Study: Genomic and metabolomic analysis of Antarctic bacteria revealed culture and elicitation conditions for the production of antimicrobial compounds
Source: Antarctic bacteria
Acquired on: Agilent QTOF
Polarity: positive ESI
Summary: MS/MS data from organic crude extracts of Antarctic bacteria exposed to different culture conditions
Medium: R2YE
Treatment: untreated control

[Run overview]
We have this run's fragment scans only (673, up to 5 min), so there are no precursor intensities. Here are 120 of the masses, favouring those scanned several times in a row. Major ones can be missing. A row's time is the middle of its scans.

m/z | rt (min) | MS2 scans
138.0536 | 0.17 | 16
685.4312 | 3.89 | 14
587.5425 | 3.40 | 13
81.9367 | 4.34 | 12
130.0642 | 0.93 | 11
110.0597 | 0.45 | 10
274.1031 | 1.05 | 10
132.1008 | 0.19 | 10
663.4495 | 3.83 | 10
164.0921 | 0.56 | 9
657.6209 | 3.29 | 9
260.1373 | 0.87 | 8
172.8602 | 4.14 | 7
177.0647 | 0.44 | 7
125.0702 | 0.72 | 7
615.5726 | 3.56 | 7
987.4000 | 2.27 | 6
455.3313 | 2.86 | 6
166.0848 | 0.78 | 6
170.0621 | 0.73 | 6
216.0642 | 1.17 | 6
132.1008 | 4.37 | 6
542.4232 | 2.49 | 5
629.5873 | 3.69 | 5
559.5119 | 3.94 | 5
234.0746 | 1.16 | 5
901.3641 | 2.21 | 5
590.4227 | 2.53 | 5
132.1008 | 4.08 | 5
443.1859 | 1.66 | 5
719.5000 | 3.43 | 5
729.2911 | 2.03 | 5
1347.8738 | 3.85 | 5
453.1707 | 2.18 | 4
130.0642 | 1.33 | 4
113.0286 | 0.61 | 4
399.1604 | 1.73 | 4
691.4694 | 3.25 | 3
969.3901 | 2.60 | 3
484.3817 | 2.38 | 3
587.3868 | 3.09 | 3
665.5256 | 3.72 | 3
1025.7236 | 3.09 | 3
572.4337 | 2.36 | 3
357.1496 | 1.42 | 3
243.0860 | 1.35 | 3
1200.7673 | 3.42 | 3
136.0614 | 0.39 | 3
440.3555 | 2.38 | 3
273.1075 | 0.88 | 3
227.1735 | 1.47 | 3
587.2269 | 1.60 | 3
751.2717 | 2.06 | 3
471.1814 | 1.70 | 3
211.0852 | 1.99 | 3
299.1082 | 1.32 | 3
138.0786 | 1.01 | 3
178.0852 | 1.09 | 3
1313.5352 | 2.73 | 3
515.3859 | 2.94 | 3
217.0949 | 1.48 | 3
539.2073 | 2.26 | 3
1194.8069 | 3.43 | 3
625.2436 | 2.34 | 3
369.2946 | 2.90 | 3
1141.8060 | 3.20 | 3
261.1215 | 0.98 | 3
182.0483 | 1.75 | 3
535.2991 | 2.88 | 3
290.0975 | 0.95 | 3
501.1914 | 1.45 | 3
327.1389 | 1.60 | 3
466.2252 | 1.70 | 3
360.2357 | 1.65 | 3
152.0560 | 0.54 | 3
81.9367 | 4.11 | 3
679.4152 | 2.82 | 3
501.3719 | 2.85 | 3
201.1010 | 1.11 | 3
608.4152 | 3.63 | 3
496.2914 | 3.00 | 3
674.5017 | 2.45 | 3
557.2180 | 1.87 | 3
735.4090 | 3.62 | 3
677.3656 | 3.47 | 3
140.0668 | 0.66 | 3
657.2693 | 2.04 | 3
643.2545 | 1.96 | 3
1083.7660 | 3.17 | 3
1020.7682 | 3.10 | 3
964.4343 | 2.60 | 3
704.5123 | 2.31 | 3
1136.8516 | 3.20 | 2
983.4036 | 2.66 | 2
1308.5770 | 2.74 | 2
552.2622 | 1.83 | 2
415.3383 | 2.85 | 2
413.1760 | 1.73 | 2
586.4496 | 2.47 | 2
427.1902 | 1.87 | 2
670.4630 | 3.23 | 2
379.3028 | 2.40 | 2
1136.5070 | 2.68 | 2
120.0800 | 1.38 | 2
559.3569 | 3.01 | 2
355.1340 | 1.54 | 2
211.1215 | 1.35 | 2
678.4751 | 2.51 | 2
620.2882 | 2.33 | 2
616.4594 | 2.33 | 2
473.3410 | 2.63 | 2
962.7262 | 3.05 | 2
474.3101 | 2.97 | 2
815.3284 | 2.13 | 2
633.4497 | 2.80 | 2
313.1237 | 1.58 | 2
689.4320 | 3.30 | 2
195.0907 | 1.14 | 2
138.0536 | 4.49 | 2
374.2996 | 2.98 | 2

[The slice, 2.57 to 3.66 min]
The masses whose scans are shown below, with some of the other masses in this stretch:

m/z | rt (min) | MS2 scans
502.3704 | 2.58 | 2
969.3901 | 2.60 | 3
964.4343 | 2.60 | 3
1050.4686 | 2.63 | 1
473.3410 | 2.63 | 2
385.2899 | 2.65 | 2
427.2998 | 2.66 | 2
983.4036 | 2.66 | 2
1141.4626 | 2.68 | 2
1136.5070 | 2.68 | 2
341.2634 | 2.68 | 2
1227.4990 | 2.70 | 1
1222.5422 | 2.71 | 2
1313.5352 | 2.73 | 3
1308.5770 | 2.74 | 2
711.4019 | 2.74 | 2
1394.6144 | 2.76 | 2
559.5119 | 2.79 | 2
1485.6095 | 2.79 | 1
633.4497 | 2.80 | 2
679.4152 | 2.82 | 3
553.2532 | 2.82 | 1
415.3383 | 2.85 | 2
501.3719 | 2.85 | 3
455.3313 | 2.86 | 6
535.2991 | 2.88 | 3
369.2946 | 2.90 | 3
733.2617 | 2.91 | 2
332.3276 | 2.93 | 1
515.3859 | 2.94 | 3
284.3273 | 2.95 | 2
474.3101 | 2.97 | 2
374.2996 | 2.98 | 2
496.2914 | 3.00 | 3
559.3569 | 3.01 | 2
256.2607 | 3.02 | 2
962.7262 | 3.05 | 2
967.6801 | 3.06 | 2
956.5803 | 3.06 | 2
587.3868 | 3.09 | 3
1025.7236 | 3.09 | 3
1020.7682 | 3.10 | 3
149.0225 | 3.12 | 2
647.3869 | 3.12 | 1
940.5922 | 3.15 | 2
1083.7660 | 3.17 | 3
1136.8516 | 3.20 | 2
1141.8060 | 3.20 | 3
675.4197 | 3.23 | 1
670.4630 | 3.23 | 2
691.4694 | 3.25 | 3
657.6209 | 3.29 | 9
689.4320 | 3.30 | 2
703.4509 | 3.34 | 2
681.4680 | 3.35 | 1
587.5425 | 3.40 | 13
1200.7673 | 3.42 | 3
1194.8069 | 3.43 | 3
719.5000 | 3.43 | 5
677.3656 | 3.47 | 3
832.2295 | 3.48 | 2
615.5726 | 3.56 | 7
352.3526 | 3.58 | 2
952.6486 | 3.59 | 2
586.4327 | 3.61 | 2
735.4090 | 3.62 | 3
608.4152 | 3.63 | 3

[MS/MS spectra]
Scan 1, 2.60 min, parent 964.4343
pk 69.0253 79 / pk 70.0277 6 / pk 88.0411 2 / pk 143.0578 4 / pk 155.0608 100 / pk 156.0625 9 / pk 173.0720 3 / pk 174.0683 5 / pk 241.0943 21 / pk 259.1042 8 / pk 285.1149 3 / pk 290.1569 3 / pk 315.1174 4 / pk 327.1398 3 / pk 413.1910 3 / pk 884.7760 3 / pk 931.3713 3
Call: Tentative composition C44H70NO22+. This ion alone may not settle the call. Some main peaks are unassigned, so the spectrum may be mixed.

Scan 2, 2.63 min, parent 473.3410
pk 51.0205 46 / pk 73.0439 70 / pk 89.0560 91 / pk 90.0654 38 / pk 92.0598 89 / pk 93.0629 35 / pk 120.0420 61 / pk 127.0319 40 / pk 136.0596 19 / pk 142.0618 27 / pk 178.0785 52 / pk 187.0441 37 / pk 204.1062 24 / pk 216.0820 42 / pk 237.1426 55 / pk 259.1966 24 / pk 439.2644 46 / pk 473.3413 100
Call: Tentative composition C24H50NaO7+. This ion alone may not settle the call.

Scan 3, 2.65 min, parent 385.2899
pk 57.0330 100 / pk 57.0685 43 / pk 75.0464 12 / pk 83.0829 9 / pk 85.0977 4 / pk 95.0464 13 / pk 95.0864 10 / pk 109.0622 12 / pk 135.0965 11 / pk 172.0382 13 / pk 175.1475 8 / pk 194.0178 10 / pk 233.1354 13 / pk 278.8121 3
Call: [M+Na]+ of C20H42O5; probably 3,6,9,12-Tetraoxatetracosan-1-ol, CCCCCCCCCCCCOCCOCCOCCOCCO or a near isomer. This ion alone may not settle the call.
Peak assignments: 175.1475 C13H19+ | 109.0622 C5H10NaO+ | 95.0864 C7H11+ | 95.0464 C4H8NaO+ | 57.0685 C4H9+ | 57.0330 C3H5O+

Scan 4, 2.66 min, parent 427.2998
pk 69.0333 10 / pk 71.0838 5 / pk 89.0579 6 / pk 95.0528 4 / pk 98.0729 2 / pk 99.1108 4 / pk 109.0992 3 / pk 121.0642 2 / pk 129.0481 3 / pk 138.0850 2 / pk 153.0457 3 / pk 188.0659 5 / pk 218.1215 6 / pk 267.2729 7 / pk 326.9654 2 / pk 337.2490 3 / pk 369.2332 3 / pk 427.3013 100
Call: By mass alone: 89.0579 C4H9O2+, 71.0838 C5H11+. Commonly read as 89.0579 (polyethylene glycol unit), though other structures fit. Formula: undetermined. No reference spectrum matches.

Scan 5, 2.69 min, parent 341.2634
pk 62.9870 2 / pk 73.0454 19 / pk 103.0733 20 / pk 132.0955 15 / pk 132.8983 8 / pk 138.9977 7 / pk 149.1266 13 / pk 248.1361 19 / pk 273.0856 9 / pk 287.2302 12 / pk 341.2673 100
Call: Ion formula C18H38NaO4+; adduct and structure open. This ion alone may not settle the call.

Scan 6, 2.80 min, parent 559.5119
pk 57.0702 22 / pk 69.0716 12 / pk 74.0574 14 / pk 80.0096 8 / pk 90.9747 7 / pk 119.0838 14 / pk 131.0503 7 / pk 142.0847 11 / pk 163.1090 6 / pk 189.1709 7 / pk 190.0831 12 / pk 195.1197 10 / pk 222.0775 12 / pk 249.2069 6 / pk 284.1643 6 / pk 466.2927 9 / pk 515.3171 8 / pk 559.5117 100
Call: Tentative composition C34H68N2NaO2+. This ion alone may not settle the call.

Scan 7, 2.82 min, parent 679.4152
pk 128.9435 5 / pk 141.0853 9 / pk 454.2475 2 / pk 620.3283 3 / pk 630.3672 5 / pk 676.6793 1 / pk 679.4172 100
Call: Ion formula C39H60NaO8+; adduct and structure open. This ion alone may not settle the call.

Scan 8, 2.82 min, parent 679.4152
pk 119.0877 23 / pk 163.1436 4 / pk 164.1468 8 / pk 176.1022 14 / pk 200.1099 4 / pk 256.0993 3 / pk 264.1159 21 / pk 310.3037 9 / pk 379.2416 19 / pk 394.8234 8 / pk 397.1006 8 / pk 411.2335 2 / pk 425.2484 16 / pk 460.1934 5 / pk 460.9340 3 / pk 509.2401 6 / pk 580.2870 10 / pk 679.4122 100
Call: Ion formula C39H60NaO8+; adduct and structure open. This ion alone may not settle the call.

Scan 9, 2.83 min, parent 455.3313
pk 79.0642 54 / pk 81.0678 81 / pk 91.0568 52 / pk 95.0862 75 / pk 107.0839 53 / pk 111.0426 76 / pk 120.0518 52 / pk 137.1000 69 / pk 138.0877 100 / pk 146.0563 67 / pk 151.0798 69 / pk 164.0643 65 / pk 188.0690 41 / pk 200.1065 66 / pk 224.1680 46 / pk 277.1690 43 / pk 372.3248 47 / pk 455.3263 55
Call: By mass alone: 95.0862 C7H11+. Formula: undetermined. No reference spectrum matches.

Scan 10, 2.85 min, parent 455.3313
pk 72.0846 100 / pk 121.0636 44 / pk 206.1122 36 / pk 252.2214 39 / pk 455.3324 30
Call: Tentative composition C24H48NaO6+. A better scan would help confirm this. Some main peaks are unassigned, so the spectrum may be mixed.

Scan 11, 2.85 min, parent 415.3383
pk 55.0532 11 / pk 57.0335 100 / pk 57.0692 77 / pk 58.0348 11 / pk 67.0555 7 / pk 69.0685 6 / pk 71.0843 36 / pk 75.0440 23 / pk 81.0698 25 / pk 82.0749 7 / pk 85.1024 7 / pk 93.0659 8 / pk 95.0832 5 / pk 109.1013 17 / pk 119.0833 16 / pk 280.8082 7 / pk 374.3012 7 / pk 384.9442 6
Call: Likely formula C24H46O5 ([M+H]+, ion C24H47O5+).
Peak assignments: 109.1013 C8H13+ | 85.1024 C6H13+ | 81.0698 C6H9+ | 75.0440 C3H7O2+ | 71.0843 C5H11+ | 69.0685 C5H9+ | 67.0555 C5H7+ | 57.0692 C4H9+ | 57.0335 C3H5O+ | 55.0532 C4H7+
Structure candidates for C24H48O6 [M+H-H2O]+, most likely first: 3-(2,3-Dihydroxypropoxy)-2-hydroxypropyl stearate, CCCCCCCCCCCCCCCCCC(=O)OCC(O)COCC(O)CO 11% | [2-(2,3-dihydroxypropoxy)-3-hydroxypropyl] octadecanoate, CCCCCCCCCCCCCCCCCC(=O)OCC(CO)OCC(O)CO 3% | not listed 86%

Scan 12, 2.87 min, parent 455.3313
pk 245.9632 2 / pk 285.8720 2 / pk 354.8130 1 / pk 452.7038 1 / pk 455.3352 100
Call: Tentative composition C24H48NaO6+. A better scan would help confirm this.

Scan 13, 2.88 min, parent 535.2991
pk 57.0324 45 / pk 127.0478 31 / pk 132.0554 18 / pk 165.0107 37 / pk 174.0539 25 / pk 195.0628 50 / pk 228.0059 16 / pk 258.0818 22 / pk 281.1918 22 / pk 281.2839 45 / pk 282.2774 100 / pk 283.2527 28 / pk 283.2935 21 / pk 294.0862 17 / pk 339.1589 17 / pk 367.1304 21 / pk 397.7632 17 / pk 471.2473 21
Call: By mass alone: 57.0324 C3H5O+. Formula: undetermined. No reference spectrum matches.

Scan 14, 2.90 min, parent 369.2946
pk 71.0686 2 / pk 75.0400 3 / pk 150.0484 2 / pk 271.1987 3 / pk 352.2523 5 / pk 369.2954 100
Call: Reads as siloxane background ion. A better scan would help confirm this.

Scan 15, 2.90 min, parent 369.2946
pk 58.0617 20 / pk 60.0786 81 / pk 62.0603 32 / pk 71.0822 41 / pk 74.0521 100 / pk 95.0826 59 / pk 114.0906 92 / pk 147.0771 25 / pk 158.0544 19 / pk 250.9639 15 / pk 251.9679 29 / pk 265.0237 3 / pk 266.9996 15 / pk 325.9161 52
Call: Reads as siloxane background ion. A better scan would help confirm this.

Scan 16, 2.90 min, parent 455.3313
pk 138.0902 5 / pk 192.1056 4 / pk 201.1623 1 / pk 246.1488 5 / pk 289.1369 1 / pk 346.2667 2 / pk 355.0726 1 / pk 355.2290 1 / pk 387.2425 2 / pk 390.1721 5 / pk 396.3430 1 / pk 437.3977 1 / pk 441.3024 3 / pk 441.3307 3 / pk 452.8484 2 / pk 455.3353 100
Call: Tentative composition C24H48NaO6+. A better scan would help confirm this.

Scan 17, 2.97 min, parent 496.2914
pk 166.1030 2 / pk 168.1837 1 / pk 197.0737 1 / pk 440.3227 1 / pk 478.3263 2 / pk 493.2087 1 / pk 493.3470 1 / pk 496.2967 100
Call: Tentative composition C28H44NNaO3P+. This ion alone may not settle the call.

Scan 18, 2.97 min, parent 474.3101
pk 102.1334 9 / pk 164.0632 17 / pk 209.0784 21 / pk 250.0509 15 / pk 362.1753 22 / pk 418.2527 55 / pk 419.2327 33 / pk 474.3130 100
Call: Tentative composition C28H45NO3P+. A better scan would help confirm this.

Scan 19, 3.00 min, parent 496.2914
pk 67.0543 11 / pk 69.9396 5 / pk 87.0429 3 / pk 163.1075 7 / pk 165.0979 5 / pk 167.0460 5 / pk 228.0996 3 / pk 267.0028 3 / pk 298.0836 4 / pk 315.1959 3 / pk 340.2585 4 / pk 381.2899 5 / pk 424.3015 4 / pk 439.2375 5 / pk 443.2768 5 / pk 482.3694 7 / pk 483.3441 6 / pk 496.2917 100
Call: Tentative composition C28H44NNaO3P+. This ion alone may not settle the call.

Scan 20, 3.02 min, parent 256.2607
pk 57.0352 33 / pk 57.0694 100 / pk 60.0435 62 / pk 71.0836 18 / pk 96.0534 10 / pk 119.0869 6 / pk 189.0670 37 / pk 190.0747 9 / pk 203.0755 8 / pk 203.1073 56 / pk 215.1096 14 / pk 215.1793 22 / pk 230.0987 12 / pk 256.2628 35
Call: Likely formula C16H33NO ([M+H]+, ion C16H34NO+).

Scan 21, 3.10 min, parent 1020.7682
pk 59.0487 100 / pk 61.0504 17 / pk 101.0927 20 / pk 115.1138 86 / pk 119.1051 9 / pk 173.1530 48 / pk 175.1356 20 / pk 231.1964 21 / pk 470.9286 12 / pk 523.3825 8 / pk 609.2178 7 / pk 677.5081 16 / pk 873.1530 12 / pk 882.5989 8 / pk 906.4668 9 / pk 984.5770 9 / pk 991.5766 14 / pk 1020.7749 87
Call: By mass alone: 119.1051 C6H15O2+, 59.0487 C3H7O+. Formula: undetermined. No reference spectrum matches.

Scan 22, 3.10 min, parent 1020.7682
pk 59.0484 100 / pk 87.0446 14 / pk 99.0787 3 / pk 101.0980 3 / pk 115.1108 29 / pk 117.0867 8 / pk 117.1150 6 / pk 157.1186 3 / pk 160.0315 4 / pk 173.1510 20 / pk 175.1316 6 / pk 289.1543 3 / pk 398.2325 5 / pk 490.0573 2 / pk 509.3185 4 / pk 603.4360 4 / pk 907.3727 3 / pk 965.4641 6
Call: By mass alone: 87.0446 C4H7O2+, 59.0484 C3H7O+. Formula: undetermined. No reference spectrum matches.

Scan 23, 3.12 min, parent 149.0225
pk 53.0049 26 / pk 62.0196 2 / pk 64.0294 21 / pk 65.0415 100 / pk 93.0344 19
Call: Ion formula C8H5O3+; adduct and structure open. Some main peaks are unassigned, so the spectrum may be mixed.

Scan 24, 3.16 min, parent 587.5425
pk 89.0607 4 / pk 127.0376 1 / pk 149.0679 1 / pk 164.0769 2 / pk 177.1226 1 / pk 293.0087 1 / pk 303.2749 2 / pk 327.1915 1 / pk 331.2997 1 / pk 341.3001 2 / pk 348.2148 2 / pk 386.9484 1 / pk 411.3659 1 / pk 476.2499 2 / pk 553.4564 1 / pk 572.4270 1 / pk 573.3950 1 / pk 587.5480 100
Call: Ion formula C36H72N2NaO2+; adduct and structure open. This ion alone may not settle the call.

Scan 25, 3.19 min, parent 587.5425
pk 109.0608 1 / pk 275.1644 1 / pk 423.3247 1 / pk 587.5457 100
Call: Ion formula C36H72N2NaO2+; adduct and structure open. This ion alone may not settle the call.

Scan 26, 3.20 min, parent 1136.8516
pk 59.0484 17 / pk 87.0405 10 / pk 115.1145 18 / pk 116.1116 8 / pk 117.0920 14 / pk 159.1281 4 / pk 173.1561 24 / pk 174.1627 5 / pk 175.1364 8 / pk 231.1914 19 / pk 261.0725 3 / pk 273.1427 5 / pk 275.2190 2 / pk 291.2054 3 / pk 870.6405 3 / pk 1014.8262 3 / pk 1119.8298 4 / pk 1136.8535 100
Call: Neutral losses: NH3 to 1119.8298. By mass alone: 117.0920 C6H13O2+, 59.0484 C3H7O+. Formula: undetermined. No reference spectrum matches.

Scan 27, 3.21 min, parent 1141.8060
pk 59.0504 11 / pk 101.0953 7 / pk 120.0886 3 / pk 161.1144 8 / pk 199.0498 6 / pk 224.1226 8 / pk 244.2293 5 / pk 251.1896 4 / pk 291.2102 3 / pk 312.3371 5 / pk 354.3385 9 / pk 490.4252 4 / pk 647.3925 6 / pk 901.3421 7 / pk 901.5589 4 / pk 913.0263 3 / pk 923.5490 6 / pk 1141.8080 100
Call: By mass alone: 59.0504 C3H7O+. Formula: undetermined. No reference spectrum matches.

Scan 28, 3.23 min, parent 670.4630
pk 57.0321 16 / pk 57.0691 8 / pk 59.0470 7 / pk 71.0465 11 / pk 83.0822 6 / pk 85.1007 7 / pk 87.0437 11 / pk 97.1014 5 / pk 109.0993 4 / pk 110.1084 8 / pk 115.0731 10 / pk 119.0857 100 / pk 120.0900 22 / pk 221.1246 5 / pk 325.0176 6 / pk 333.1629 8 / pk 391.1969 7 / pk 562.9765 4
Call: Tentative composition C40H64NO7+. A better scan would help confirm this.
Peak assignments: 333.1629 C26H21+ | 119.0857 C9H11+ | 97.1014 C7H13+ | 87.0437 C4H7O2+ | 85.1007 C6H13+ | 57.0691 C4H9+ | 57.0321 C3H5O+

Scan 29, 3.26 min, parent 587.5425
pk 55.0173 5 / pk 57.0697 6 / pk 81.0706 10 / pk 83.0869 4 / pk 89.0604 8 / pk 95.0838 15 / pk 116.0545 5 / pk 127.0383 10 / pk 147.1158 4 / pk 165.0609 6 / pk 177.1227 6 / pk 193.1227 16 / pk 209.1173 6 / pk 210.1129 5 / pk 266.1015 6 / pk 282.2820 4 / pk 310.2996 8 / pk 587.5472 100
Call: [M+Na]+ of C36H72N2O2; a weak lead is N-[2-(hexadecanoylamino)ethyl]octadecanamide, CCCCCCCCCCCCCCCCCC(=O)NCCNC(=O)CCCCCCCCCCCCCCC or something close to it. This ion alone may not settle the call.
Peak assignments: 587.5472 C36H72N2NaO2+ (precursor) | 193.1227 C12H17O2+ | 177.1227 C10H18NaO+ | 147.1158 C11H15+ | 83.0869 C6H11+ | 81.0706 C6H9+ | 57.0697 C4H9+ | 55.0173 C3H3O+

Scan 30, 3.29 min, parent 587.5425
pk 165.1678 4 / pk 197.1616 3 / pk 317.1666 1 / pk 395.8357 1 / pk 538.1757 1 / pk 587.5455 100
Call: Tentative composition C36H72N2NaO2+. This ion alone may not settle the call.

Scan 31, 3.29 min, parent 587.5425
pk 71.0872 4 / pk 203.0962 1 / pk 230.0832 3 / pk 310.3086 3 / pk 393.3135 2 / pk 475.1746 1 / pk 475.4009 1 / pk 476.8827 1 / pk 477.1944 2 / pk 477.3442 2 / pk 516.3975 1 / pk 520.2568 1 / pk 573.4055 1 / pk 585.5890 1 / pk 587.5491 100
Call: Ion formula C36H72N2NaO2+; adduct and structure open. This ion alone may not settle the call.

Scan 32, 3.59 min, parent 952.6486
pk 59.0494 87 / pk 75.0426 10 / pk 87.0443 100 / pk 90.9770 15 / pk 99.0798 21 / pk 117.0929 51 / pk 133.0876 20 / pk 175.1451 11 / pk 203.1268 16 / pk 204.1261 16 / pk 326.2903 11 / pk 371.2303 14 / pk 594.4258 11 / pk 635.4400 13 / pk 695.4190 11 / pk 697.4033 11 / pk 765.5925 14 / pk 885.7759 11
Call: By mass alone: 87.0443 C4H7O2+, 75.0426 C3H7O2+, 59.0494 C3H7O+. Formula: undetermined. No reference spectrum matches.

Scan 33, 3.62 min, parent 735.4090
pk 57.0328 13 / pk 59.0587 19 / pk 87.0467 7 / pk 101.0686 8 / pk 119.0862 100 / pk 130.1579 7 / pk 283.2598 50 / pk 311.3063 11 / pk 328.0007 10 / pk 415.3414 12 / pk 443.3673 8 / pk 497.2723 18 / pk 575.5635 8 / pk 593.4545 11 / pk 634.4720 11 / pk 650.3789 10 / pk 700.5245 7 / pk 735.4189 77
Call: By mass alone: 130.1579 C8H20N+, 59.0587 C2H7N2+, 57.0328 C3H5O+. Formula: undetermined. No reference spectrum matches.

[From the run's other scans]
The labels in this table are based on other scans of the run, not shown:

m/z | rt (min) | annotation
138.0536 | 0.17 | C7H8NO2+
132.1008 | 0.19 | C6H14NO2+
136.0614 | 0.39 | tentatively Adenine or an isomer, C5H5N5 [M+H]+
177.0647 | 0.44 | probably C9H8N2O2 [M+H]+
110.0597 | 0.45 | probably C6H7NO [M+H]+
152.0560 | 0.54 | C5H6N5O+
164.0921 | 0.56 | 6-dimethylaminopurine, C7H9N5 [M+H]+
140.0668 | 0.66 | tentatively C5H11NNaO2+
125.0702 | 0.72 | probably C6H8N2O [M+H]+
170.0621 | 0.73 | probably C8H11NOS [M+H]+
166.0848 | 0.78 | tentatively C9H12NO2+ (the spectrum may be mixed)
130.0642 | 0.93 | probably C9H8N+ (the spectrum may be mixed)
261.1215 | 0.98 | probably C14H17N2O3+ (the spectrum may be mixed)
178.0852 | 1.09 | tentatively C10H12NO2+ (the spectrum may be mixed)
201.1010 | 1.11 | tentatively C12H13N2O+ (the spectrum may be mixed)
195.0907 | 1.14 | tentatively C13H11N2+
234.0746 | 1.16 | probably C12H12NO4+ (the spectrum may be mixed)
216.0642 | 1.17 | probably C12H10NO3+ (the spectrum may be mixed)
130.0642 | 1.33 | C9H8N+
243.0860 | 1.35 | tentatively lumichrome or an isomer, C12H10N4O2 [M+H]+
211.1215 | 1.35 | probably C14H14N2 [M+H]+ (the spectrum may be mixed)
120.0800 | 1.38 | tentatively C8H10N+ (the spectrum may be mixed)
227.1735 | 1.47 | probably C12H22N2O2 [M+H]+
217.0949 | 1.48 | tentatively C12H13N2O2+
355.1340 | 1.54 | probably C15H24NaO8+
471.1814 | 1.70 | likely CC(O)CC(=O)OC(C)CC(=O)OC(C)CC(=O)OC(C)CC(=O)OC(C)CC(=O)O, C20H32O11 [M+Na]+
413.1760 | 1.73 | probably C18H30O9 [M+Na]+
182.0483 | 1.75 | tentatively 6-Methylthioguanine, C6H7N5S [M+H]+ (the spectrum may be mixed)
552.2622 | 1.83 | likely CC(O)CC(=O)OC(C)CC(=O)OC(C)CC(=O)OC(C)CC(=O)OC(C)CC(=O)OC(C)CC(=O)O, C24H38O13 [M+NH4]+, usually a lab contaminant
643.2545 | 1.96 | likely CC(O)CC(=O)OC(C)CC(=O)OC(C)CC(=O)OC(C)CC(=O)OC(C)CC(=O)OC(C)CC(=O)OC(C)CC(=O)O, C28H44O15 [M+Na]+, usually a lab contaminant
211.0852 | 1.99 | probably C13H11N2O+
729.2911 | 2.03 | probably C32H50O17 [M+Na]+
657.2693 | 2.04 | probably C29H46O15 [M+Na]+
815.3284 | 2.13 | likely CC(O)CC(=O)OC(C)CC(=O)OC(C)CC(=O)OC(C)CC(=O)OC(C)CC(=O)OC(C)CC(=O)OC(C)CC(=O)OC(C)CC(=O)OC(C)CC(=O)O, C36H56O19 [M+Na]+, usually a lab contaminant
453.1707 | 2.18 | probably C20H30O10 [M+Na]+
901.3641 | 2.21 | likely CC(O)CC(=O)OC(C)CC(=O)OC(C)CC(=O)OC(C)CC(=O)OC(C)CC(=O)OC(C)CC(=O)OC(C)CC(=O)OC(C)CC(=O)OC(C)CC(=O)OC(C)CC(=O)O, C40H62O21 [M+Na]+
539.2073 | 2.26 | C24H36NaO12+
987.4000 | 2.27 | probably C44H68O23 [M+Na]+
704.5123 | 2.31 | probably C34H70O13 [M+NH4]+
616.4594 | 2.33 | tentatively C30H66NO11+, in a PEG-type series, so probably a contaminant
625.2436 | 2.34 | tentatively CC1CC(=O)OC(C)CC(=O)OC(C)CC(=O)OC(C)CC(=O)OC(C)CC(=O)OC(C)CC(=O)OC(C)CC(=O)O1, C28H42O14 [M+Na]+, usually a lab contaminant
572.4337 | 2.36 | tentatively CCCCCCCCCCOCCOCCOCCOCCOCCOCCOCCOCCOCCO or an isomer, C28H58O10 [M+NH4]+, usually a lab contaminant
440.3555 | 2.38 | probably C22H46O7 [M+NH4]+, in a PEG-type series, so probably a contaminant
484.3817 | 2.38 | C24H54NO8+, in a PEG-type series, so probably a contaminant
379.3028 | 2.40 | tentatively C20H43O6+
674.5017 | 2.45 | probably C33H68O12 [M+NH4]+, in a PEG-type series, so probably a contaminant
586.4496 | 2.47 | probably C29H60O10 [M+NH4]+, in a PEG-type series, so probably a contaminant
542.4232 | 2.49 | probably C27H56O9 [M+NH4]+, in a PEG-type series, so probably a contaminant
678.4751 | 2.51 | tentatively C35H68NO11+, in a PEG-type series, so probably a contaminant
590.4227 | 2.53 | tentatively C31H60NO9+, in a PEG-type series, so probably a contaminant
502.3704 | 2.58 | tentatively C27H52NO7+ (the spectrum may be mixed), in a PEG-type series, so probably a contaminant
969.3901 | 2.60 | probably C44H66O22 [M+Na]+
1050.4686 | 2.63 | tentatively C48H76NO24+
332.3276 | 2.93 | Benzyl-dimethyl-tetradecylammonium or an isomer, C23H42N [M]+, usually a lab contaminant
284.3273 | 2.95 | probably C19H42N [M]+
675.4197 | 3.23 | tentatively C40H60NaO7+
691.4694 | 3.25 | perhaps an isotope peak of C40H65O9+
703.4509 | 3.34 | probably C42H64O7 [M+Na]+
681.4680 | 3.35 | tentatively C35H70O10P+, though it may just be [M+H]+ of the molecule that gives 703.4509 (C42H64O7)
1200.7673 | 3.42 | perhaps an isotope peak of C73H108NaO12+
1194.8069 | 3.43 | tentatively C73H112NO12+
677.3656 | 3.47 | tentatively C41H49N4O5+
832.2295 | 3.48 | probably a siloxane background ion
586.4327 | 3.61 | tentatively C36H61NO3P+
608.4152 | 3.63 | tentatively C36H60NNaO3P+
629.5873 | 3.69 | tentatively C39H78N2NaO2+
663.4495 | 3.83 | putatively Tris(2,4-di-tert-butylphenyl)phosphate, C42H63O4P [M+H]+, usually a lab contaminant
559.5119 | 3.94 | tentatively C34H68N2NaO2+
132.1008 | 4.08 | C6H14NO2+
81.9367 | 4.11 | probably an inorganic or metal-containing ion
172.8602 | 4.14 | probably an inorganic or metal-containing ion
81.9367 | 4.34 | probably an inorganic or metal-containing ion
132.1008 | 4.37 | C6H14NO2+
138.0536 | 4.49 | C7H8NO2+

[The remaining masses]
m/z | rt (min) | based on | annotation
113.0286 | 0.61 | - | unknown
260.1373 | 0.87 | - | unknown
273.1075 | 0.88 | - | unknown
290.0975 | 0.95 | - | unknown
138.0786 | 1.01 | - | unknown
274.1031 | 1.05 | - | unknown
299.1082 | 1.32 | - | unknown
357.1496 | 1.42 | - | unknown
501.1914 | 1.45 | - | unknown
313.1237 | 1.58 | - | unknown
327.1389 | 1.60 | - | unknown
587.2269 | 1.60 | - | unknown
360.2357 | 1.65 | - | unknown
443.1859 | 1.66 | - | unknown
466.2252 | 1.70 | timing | probably [M+NH4]+ of the molecule that gives 471.1814 (C20H32O11)
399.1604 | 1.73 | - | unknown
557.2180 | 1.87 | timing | probably [M+Na]+ of the molecule that gives 552.2622 (C24H38O13), usually a lab contaminant
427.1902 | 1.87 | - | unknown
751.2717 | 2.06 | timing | probably [M+2Na-H]+ of the molecule that gives 729.2911 (C32H50O17)
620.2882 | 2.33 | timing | probably [M+NH4]+ of the molecule that gives 625.2436 (C28H42O14), usually a lab contaminant
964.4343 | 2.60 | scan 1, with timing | probably [M+NH4]+ of the molecule that gives 969.3901 (C44H66O22)
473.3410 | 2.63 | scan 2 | tentatively C24H50NaO7+
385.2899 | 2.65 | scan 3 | likely 3,6,9,12-Tetraoxatetracosan-1-ol or an isomer, C20H42O5 [M+Na]+, usually a lab contaminant
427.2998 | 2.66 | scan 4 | unknown
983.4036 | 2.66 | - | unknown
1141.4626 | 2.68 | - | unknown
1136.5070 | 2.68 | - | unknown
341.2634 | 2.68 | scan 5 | probably C18H38NaO4+
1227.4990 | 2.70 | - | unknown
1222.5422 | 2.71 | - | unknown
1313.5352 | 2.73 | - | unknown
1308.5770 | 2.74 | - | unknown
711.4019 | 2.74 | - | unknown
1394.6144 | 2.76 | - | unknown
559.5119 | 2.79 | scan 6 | tentatively C34H68N2NaO2+
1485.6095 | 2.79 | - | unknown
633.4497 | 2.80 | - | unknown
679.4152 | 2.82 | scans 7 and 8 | probably C39H60NaO8+
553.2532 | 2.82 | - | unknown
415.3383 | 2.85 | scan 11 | probably C24H46O5 [M+H]+
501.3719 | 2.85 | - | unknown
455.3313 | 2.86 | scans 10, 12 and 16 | tentatively C24H48NaO6+ (the spectrum may be mixed)
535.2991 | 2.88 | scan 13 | unknown
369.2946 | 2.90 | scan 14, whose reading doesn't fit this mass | unknown
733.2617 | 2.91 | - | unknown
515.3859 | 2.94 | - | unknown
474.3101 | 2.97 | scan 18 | tentatively C28H45NO3P+
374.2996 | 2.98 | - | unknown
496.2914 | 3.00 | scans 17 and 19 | tentatively C28H44NNaO3P+
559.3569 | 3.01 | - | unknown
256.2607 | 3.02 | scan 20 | probably C16H33NO [M+H]+
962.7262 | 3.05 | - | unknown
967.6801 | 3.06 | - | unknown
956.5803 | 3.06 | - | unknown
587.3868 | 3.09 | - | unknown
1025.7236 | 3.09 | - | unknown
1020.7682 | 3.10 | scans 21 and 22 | unknown
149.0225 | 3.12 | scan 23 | probably C8H5O3+ (the spectrum may be mixed)
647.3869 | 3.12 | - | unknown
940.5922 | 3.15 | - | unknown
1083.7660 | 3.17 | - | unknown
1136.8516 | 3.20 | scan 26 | unknown
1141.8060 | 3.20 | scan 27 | unknown
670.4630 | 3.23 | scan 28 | tentatively C40H64NO7+
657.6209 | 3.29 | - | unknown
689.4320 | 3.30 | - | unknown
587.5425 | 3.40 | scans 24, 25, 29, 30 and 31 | tentatively N-[2-(hexadecanoylamino)ethyl]octadecanamide or an isomer, C36H72N2O2 [M+Na]+, usually a lab contaminant
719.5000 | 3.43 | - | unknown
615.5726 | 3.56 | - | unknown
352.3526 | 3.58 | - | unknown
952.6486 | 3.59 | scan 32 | unknown
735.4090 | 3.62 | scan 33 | unknown
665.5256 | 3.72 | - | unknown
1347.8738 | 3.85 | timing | probably [2M+Na]+ of the molecule that gives 663.4495 (putatively Tris(2,4-di-tert-butylphenyl)phosphate), usually a lab contaminant
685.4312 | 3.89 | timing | probably [M+Na]+ of the molecule that gives 663.4495 (putatively Tris(2,4-di-tert-butylphenyl)phosphate), usually a lab contaminant

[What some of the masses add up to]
- At 1.70 min, 2 masses probably come from one molecule, likely CC(O)CC(=O)OC(C)CC(=O)OC(C)CC(=O)OC(C)CC(=O)OC(C)CC(=O)O (C20H32O11): 471.1814 [M+Na]+ and 466.2252 [M+NH4]+.
- At 1.83 min, 2 masses probably come from one molecule, likely CC(O)CC(=O)OC(C)CC(=O)OC(C)CC(=O)OC(C)CC(=O)OC(C)CC(=O)OC(C)CC(=O)O (C24H38O13), usually a lab contaminant: 552.2622 [M+NH4]+ and 557.2180 [M+Na]+.
- At 2.03 min, 2 masses probably come from one molecule, C32H50O17: 729.2911 [M+Na]+ and 751.2717 [M+2Na-H]+.
- At 2.34 min, 2 masses probably come from one molecule, tentatively CC1CC(=O)OC(C)CC(=O)OC(C)CC(=O)OC(C)CC(=O)OC(C)CC(=O)OC(C)CC(=O)OC(C)CC(=O)O1 (C28H42O14), usually a lab contaminant: 625.2436 [M+Na]+ and 620.2882 [M+NH4]+.
- At 2.60 min, 2 masses probably come from one molecule, C44H66O22: 969.3901 [M+Na]+ and 964.4343 [M+NH4]+.
- At 3.83 min, 3 masses probably come from one molecule, putatively Tris(2,4-di-tert-butylphenyl)phosphate (C42H63O4P), usually a lab contaminant: 663.4495 [M+H]+, 685.4312 [M+Na]+ and 1347.8738 [2M+Na]+.